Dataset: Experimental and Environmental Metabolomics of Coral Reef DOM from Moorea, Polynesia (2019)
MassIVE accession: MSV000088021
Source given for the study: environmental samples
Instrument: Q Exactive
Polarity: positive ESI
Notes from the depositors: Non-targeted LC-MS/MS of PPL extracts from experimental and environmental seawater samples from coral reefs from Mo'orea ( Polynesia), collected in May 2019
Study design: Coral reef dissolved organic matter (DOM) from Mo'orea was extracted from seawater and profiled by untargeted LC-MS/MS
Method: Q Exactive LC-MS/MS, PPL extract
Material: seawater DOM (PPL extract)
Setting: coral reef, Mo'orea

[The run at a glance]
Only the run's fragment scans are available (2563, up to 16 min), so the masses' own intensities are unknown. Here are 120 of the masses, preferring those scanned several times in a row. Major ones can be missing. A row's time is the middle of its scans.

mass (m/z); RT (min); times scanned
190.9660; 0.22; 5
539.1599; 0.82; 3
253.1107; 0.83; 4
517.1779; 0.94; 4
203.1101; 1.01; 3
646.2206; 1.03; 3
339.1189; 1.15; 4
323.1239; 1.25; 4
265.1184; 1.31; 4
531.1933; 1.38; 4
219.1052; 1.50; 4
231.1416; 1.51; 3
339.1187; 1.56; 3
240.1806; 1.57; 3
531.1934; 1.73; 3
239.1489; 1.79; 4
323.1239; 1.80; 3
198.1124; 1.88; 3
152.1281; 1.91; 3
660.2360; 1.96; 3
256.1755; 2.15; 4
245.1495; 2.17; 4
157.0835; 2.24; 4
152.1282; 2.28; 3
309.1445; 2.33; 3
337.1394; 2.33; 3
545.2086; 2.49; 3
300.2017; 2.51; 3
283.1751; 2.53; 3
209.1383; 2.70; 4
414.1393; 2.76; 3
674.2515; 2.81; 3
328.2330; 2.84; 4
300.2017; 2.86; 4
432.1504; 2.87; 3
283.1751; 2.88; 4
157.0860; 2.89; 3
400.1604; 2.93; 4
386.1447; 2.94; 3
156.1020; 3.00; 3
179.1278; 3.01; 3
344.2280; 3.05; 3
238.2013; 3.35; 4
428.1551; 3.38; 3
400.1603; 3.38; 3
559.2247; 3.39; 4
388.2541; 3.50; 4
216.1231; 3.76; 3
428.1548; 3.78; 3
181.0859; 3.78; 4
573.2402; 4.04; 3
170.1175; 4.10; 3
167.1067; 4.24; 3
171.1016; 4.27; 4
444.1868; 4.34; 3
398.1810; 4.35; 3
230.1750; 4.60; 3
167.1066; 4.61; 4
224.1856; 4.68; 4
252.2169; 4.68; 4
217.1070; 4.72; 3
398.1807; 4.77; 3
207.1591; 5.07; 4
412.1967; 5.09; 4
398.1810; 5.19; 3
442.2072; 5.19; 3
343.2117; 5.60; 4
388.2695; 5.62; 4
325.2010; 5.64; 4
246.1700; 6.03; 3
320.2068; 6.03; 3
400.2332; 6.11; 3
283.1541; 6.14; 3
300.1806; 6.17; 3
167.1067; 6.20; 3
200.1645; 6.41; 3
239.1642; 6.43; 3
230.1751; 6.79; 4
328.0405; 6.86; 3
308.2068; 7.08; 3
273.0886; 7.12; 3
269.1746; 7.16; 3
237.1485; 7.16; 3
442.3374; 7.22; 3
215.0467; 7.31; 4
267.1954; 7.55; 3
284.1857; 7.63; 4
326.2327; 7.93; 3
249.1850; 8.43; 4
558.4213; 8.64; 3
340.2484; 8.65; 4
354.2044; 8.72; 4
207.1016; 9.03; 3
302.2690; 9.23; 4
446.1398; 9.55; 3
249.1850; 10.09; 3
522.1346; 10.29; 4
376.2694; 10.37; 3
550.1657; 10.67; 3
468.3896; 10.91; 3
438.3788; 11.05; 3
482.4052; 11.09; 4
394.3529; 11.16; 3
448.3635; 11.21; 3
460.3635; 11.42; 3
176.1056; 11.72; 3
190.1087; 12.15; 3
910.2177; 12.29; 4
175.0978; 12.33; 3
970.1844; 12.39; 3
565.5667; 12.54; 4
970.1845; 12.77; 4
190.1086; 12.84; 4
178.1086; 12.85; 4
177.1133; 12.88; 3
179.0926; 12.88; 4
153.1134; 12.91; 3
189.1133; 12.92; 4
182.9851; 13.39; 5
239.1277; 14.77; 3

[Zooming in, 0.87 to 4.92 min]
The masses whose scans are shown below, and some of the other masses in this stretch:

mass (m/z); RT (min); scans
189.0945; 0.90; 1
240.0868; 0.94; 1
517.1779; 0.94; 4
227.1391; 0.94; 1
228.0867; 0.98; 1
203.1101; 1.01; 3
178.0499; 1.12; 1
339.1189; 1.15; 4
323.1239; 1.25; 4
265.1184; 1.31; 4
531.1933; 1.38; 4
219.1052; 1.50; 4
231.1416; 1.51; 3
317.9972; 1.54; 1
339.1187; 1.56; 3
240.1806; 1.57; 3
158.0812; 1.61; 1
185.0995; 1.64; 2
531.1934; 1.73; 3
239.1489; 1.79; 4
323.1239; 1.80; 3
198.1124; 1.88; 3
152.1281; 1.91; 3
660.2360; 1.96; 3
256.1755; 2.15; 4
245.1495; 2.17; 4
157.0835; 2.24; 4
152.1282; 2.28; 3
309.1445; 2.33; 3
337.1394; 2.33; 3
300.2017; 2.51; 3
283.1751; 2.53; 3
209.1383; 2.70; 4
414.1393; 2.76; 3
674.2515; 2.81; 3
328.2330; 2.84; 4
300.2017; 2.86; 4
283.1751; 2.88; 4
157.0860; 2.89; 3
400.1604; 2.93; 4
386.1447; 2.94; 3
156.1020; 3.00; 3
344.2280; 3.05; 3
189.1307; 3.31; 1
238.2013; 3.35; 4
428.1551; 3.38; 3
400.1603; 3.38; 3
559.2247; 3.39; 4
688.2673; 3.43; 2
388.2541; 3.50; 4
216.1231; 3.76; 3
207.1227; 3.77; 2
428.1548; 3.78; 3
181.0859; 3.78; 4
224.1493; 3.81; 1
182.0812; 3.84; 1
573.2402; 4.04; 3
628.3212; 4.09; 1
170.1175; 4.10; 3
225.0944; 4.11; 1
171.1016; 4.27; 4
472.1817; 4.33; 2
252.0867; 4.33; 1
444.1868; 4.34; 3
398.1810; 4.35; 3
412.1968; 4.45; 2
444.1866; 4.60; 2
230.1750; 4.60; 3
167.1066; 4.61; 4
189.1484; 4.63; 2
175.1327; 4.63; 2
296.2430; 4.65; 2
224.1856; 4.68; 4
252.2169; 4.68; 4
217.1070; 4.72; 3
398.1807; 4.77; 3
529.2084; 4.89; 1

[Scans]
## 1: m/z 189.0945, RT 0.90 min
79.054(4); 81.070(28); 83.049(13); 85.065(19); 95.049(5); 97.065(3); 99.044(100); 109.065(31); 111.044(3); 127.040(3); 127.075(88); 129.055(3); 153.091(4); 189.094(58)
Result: Tentative composition C9H17O2S+. Estimated probability 0.75.
Peak assignments: 79.054 C6H7+ | 81.070 C6H9+ | 83.049 C5H7O+ | 85.065 C5H9O+ | 95.049 C6H7O+ | 99.044 C5H7O2+ | 109.065 C7H9O+ | 127.075 C7H11O2+ | 153.091 C9H13O2+ | 189.094 precursor

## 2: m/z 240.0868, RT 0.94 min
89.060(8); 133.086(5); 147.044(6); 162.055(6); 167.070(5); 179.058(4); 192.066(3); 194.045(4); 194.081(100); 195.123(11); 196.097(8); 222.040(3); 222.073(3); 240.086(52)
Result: Likely formula C11H13NO5 ([M+H]+, ion C11H14NO5+). Estimated probability 0.96.
Peak assignments: 89.060 C4H9O2+ | 147.044 C9H7O2+ | 162.055 C9H8NO2+ | 167.070 C9H11O3+ | 194.081 C10H12NO3+ | 196.097 C10H14NO3+ | 240.086 precursor

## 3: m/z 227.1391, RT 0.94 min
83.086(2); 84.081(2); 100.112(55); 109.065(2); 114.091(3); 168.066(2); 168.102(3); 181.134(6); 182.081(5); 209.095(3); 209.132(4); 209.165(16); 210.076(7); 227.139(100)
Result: Composition C11H19N2O3+; not identified further. Estimated probability 0.99.
Peak assignments: 83.086 C6H11+ | 84.081 C5H10N+ | 100.112 C6H14N+ | 109.065 C7H9O+ | 114.091 C6H12NO+ | 168.066 C8H10NO3+ | 168.102 C9H14NO2+ | 181.134 C10H17N2O+ | 182.081 C9H12NO3+ | 227.139 precursor

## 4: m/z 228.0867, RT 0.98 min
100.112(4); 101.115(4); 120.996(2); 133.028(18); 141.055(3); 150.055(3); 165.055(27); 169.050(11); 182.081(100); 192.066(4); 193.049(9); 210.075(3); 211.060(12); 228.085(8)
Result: Likely formula C10H13NO5 ([M+H]+, ion C10H14NO5+). Estimated probability 1.00.
Peak assignments: 133.028 C8H5O2+ | 165.055 C9H9O3+ | 169.050 C8H9O4+ | 182.081 C9H12NO3+ | 193.049 C10H9O4+ | 211.060 C10H11O5+ | 228.085 precursor

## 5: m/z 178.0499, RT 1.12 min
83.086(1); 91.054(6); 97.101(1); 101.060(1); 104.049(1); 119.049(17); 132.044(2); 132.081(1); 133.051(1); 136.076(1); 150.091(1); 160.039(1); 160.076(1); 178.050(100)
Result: Composition C9H8NO3+; not identified further. Estimated probability 1.00.
Peak assignments: 91.054 C7H7+ | 104.049 C7H6N+ | 119.049 C8H7O+ | 132.044 C8H6NO+ | 160.039 C9H6NO2+ | 178.050 precursor

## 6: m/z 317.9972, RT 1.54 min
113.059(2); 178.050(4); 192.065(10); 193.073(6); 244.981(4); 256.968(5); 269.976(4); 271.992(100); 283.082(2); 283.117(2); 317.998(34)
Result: Likely formula C11H12BrNO5 ([M+H]+, ion C11H13BrNO5+). Estimated probability 0.99.
Peak assignments: 192.065 C10H10NO3+ | 244.981 C9H10BrO3+ | 269.976 C10H9BrNO3+ | 271.992 C10H11BrNO3+ | 317.998 precursor

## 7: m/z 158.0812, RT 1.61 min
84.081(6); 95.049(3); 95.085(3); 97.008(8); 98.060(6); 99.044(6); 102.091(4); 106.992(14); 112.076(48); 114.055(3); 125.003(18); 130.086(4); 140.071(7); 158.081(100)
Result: Composition C7H12NO3+; not identified further. Estimated probability 0.98.
Peak assignments: 84.081 C5H10N+ | 95.049 C6H7O+ | 98.060 C5H8NO+ | 99.044 C5H7O2+ | 102.091 C5H12NO+ | 112.076 C6H10NO+ | 114.055 C5H8NO2+ | 130.086 C6H12NO2+ | 140.071 C7H10NO2+ | 158.081 precursor

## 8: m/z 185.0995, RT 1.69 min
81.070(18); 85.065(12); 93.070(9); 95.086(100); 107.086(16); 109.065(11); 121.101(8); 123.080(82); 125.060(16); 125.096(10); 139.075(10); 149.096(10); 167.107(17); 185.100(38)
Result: Composition C10H17OS+; not identified further. Estimated probability 1.00.
Peak assignments: 81.070 C6H9+ | 85.065 C5H9O+ | 93.070 C7H9+ | 95.086 C7H11+ | 107.086 C8H11+ | 109.065 C7H9O+ | 121.101 C9H13+ | 123.080 C8H11O+ | 125.096 C8H13O+ | 149.096 C10H13O+ | 185.100 precursor

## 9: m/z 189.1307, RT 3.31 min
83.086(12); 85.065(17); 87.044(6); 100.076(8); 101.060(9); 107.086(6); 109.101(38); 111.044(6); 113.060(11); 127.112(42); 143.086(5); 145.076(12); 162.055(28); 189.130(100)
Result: Composition C10H21OS+; not identified further. Estimated probability 0.96.
Peak assignments: 83.086 C6H11+ | 85.065 C5H9O+ | 107.086 C8H11+ | 109.101 C8H13+ | 127.112 C8H15O+ | 189.130 precursor
Structure candidates for C10H21OS [M]+, most likely first: 0.11 CC(=O)CCCCCC[S+](C)C (in silico) | 0.89 something else

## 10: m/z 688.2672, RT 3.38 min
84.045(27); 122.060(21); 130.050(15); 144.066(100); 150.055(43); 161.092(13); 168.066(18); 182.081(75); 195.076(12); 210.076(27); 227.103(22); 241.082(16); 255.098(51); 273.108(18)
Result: Likely formula C28H41N5O15 ([M+H]+, ion C28H42N5O15+). Estimated probability 0.90.
Peak assignments: 84.045 C4H6NO+ | 122.060 C7H8NO+ | 130.050 C5H8NO3+ | 144.066 C6H10NO3+ | 150.055 C8H8NO2+ | 161.092 C6H13N2O3+ | 168.066 C8H10NO3+ | 182.081 C9H12NO3+ | 195.076 C9H11N2O3+ | 210.076 C10H12NO4+ | 227.103 C10H15N2O4+ | 241.082 C10H13N2O5+ | 255.098 C11H15N2O5+ | 273.108 C11H17N2O6+

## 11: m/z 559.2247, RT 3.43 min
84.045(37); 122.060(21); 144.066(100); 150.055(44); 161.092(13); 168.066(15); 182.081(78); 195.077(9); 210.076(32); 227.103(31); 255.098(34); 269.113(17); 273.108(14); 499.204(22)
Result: Likely formula C23H34N4O12 ([M+H]+, ion C23H35N4O12+). Estimated probability 0.90.
Peak assignments: 84.045 C4H6NO+ | 122.060 C7H8NO+ | 144.066 C6H10NO3+ | 150.055 C8H8NO2+ | 161.092 C6H13N2O3+ | 168.066 C8H10NO3+ | 182.081 C9H12NO3+ | 195.077 C9H11N2O3+ | 210.076 C10H12NO4+ | 227.103 C10H15N2O4+ | 255.098 C11H15N2O5+ | 269.113 C12H17N2O5+ | 273.108 C11H17N2O6+ | 499.204 C21H31N4O10+

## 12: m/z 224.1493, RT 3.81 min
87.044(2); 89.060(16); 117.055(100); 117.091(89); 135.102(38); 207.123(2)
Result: Composition C9H22NO5+; not identified further. Estimated probability 1.00.
Peak assignments: 89.060 C4H9O2+ | 117.055 C5H9O3+ | 117.091 C6H13O2+ | 135.102 C6H15O3+

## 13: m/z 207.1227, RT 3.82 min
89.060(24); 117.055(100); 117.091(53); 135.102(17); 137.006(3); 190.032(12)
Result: Likely formula C9H18O5 ([M+H]+, ion C9H19O5+). Estimated probability 0.99.
Peak assignments: 89.060 C4H9O2+ | 117.055 C5H9O3+ | 117.091 C6H13O2+ | 135.102 C6H15O3+

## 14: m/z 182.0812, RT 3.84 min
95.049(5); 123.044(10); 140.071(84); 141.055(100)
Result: Composition C9H12NO3+; not identified further. Estimated probability 1.00.
Peak assignments: 95.049 C6H7O+ | 123.044 C7H7O2+ | 140.071 C7H10NO2+ | 141.055 C7H9O3+

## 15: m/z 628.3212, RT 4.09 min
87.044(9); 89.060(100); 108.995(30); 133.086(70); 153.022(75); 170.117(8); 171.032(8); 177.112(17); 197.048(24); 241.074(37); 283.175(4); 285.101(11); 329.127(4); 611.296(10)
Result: Low-mass fragments fit 170.117 C9H16NO2+, 133.086 C6H13O3+, 89.060 C4H9O2+, 87.044 C4H7O2+. No formula scored well. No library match.

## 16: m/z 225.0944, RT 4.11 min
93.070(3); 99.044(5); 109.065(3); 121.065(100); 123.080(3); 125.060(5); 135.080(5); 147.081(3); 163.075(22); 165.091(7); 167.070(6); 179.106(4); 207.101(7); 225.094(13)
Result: Tentative composition C12H17O2S+. Estimated probability 0.82.
Peak assignments: 99.044 C5H7O2+ | 121.065 C8H9O+ | 125.060 C7H9O2+ | 135.080 C9H11O+ | 163.075 C10H11O2+ | 165.091 C10H13O2+ | 225.094 precursor

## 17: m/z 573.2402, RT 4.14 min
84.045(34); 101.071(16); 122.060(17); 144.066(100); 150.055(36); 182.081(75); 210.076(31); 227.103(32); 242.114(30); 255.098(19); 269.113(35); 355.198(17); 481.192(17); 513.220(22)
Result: Composition C24H37N4O12+; not identified further. Estimated probability 0.91. Likely class: Carboxylic acids and derivatives.
Peak assignments: 84.045 C4H6NO+ | 101.071 C4H9N2O+ | 122.060 C7H8NO+ | 144.066 C6H10NO3+ | 150.055 C8H8NO2+ | 182.081 C9H12NO3+ | 210.076 C10H12NO4+ | 227.103 C10H15N2O4+ | 242.114 C10H16N3O4+ | 255.098 C11H15N2O5+ | 269.113 C12H17N2O5+ | 355.198 C16H27N4O5+ | 481.192 C21H29N4O9+ | 513.220 C22H33N4O10+

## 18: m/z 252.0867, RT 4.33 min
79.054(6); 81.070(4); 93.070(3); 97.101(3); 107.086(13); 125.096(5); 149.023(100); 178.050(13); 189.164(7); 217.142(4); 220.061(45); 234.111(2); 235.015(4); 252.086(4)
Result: Likely formula C12H13NO5 ([M+H]+, ion C12H14NO5+). Estimated probability 0.89.
Peak assignments: 79.054 C6H7+ | 107.086 C8H11+ | 149.023 C8H5O3+ | 178.050 C9H8NO3+ | 220.061 C11H10NO4+ | 252.086 precursor

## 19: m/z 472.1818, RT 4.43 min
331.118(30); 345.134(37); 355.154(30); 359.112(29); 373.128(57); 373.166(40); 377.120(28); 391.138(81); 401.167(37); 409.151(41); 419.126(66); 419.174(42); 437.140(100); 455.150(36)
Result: Likely formula C21H26O11 ([M+NH4]+, ion C21H30NO11+). Estimated probability 0.95.
Peak assignments: 331.118 C18H19O6+ | 345.134 C19H21O6+ | 359.112 C19H19O7+ | 373.128 C20H21O7+ | 391.138 C20H23O8+

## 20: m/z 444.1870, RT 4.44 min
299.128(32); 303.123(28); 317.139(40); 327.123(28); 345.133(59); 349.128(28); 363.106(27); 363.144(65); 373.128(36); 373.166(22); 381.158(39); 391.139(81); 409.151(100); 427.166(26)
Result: Likely formula C20H26O10 ([M+NH4]+, ion C20H30NO10+). Estimated probability 0.97.
Peak assignments: 299.128 C18H19O4+ | 303.123 C17H19O5+ | 317.139 C18H21O5+ | 327.123 C19H19O5+ | 345.133 C19H21O6+ | 349.128 C18H21O7+ | 363.144 C19H23O7+ | 373.128 C20H21O7+ | 391.139 C20H23O8+

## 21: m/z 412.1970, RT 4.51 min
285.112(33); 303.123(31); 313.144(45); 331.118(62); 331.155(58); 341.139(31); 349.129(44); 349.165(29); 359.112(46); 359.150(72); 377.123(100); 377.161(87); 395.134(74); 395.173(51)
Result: Likely formula C20H26O8 ([M+NH4]+, ion C20H30NO8+). This scan alone may not settle the call. Estimated probability 0.93.
Peak assignments: 285.112 C17H17O4+ | 303.123 C17H19O5+ | 313.144 C19H21O4+ | 331.118 C18H19O6+ | 331.155 C19H23O5+ | 341.139 C20H21O5+ | 349.129 C18H21O7+ | 349.165 C19H25O6+ | 359.150 C20H23O6+ | 377.161 C20H25O7+

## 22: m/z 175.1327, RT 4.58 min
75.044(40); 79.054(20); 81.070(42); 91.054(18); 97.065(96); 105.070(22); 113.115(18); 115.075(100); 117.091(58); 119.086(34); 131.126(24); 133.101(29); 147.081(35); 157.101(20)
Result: Likely formula C9H18O3 ([M+H]+, ion C9H19O3+). Estimated probability 0.86.
Peak assignments: 75.044 C3H7O2+ | 79.054 C6H7+ | 81.070 C6H9+ | 91.054 C7H7+ | 97.065 C6H9O+ | 105.070 C8H9+ | 115.075 C6H11O2+ | 117.091 C6H13O2+

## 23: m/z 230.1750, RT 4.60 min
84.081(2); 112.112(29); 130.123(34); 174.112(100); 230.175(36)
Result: Likely Icaridin, CCC(C)OC(=O)N1CCCCC1CCO (C12H23NO3, [M+H]+). Estimated probability 0.81.
Peak assignments: 112.112 C7H14N+ | 130.123 C7H16NO+ (*N1CCCCC1CCO) | 174.112 C8H16NO3+ (*OC(=O)N1CCCCC1CCO) | 230.175 precursor
Structure candidates for C12H23NO3 [M+H]+, most likely first: 0.81 Icaridin, CCC(C)OC(=O)N1CCCCC1CCO | 0.19 something else

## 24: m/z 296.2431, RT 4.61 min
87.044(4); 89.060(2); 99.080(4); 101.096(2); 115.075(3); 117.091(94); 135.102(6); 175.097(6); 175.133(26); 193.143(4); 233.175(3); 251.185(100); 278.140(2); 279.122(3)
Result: Tentatively CCOCC(C)OCC(C)OCC(C)OCC(C)O (C14H30O5, [M+NH4]+). Estimated probability 0.62. Likely class: Organooxygen compounds.
Peak assignments: 87.044 C4H7O2+ | 99.080 C6H11O+ | 117.091 C6H13O2+ | 135.102 C6H15O3+ | 193.143 C9H21O4+ | 251.185 C12H27O5+
Structure candidates for C14H30O5 [M+NH4]+, most likely first: 0.62 CCOCC(C)OCC(C)OCC(C)OCC(C)O | 0.06 2-[2-[2-(2-ethoxypropoxy)propoxy]propoxy]propan-1-ol, CCOC(C)COC(C)COC(C)COC(C)CO | 0.32 something else

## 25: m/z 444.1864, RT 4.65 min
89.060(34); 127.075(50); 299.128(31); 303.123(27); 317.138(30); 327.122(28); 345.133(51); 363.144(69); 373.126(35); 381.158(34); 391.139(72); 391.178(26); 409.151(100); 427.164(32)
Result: Likely formula C20H26O10 ([M+NH4]+, ion C20H30NO10+). Estimated probability 0.95.
Peak assignments: 89.060 C4H9O2+ | 127.075 C7H11O2+ | 299.128 C18H19O4+ | 303.123 C17H19O5+ | 317.138 C18H21O5+ | 327.122 C19H19O5+ | 345.133 C19H21O6+ | 363.144 C19H23O7+ | 391.139 C20H23O8+

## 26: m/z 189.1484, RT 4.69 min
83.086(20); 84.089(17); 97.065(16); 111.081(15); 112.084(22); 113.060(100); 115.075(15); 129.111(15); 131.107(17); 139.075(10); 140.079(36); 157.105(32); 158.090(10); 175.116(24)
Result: Likely formula C10H20O3 ([M+H]+, ion C10H21O3+). Some main peaks are unassigned, so the spectrum may be mixed.

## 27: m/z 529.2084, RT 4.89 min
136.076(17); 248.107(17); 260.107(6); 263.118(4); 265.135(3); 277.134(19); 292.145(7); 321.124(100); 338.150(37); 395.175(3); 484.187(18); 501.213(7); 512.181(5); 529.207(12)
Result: Likely formula C29H28N4O6 ([M+H]+, ion C29H29N4O6+). Estimated probability 0.98. Likely class: Carboxylic acids and derivatives.
Peak assignments: 136.076 C8H10NO+ | 248.107 C17H14NO+ | 260.107 C18H14NO+ | 263.118 C17H15N2O+ | 277.134 C18H17N2O+ | 292.145 C18H18N3O+ | 321.124 C19H17N2O3+ | 338.150 C19H20N3O3+ | 484.187 C28H26N3O5+ | 501.213 C28H29N4O5+ | 512.181 C29H26N3O6+ | 529.207 precursor
Structure candidates for C29H28N4O6 [M+H]+, most likely first: 0.07 NC1Cc2ccc(O)c(c2)-c2ccc3[nH]cc(c3c2)CC(C(=O)O)NC(=O)C(Cc2ccc(O)cc2)NC1=O (in silico) | 0.05 NC1Cc2ccc(O)c(c2)-n2cc(c3ccccc32)CC(C(=O)O)NC(=O)C(Cc2ccc(O)cc2)NC1=O | 0.88 something else

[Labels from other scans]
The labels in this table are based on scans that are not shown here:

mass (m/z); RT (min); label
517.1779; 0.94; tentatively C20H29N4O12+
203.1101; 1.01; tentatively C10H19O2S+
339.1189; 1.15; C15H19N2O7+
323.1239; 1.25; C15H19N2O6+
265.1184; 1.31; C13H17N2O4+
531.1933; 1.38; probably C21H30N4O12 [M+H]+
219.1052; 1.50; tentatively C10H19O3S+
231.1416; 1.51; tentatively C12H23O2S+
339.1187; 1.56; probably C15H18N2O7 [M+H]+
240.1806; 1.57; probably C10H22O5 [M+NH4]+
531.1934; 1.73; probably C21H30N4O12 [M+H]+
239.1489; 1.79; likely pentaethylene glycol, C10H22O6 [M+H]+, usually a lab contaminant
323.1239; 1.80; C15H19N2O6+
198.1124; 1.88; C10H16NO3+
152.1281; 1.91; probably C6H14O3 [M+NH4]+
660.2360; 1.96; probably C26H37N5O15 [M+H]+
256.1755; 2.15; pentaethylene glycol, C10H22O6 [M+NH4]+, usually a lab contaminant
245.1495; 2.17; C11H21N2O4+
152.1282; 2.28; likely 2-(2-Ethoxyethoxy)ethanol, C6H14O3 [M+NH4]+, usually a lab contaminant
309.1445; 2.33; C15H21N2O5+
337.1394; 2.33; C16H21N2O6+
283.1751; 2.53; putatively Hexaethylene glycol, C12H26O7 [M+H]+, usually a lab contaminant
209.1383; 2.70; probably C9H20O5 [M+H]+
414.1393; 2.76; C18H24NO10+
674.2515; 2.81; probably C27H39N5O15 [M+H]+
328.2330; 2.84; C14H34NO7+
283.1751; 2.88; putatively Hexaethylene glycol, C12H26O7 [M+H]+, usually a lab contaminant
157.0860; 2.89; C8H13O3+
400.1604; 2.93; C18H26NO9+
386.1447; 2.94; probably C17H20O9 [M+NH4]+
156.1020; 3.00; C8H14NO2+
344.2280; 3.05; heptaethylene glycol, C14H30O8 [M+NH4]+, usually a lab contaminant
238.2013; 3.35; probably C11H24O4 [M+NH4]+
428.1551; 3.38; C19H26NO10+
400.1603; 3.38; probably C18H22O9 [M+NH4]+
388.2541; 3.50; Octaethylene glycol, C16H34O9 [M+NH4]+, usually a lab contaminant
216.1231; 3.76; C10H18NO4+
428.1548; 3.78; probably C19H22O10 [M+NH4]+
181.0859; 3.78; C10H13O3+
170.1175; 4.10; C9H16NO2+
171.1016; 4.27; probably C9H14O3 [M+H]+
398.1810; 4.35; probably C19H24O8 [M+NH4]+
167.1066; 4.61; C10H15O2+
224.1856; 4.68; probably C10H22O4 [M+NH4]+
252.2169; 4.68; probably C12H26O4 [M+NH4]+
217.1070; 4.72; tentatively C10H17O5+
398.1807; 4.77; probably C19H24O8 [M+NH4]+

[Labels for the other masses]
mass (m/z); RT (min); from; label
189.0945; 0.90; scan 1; tentatively C9H17O2S+
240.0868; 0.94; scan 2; probably C11H13NO5 [M+H]+
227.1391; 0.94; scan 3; C11H19N2O3+
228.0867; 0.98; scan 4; probably C10H13NO5 [M+H]+
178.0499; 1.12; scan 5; C9H8NO3+
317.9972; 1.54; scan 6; probably C11H12BrNO5 [M+H]+
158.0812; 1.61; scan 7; C7H12NO3+
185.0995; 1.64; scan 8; C10H17OS+
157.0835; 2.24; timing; probably [M+Na]+ of the molecule that gives 152.1282 (likely 2-(2-Ethoxyethoxy)ethanol), usually a lab contaminant
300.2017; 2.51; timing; probably [M+NH4]+ of the molecule that gives 283.1751 (putatively Hexaethylene glycol), usually a lab contaminant
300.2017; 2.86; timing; probably [M+NH4]+ of the molecule that gives 283.1751 (putatively Hexaethylene glycol), usually a lab contaminant
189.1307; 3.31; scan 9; C10H21OS+
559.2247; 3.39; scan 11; probably C23H34N4O12 [M+H]+
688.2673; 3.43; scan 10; probably C28H41N5O15 [M+H]+
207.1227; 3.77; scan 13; probably C9H18O5 [M+H]+
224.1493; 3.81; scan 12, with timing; probably [M+NH4]+ of the molecule that gives 207.1227 (C9H18O5)
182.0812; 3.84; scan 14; C9H12NO3+
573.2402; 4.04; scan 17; C24H37N4O12+
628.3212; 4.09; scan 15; no label
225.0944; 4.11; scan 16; tentatively C12H17O2S+
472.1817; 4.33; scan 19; probably C21H26O11 [M+NH4]+
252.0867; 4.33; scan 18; probably C12H13NO5 [M+H]+
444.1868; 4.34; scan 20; probably C20H26O10 [M+NH4]+
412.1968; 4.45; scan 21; probably C20H26O8 [M+NH4]+
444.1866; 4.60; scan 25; probably C20H26O10 [M+NH4]+
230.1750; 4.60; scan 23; likely Icaridin, C12H23NO3 [M+H]+
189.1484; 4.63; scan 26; probably C10H20O3 [M+H]+ (the spectrum may be mixed)
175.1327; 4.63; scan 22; probably C9H18O3 [M+H]+
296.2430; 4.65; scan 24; tentatively CCOCC(C)OCC(C)OCC(C)OCC(C)O, C14H30O5 [M+NH4]+, usually a lab contaminant
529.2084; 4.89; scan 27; probably C29H28N4O6 [M+H]+

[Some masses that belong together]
- At 2.28 min, 2 masses probably come from one molecule, likely 2-(2-Ethoxyethoxy)ethanol (C6H14O3), usually a lab contaminant: 152.1282 [M+NH4]+ and 157.0835 [M+Na]+.
- At 2.53 min, 2 masses probably come from one molecule, putatively Hexaethylene glycol (C12H26O7), usually a lab contaminant: 283.1751 [M+H]+ and 300.2017 [M+NH4]+.
- At 2.88 min, 2 masses probably come from one molecule, putatively Hexaethylene glycol (C12H26O7), usually a lab contaminant: 283.1751 [M+H]+ and 300.2017 [M+NH4]+.
- At 3.77 min, 2 masses probably come from one molecule, C9H18O5: 207.1227 [M+H]+ and 224.1493 [M+NH4]+.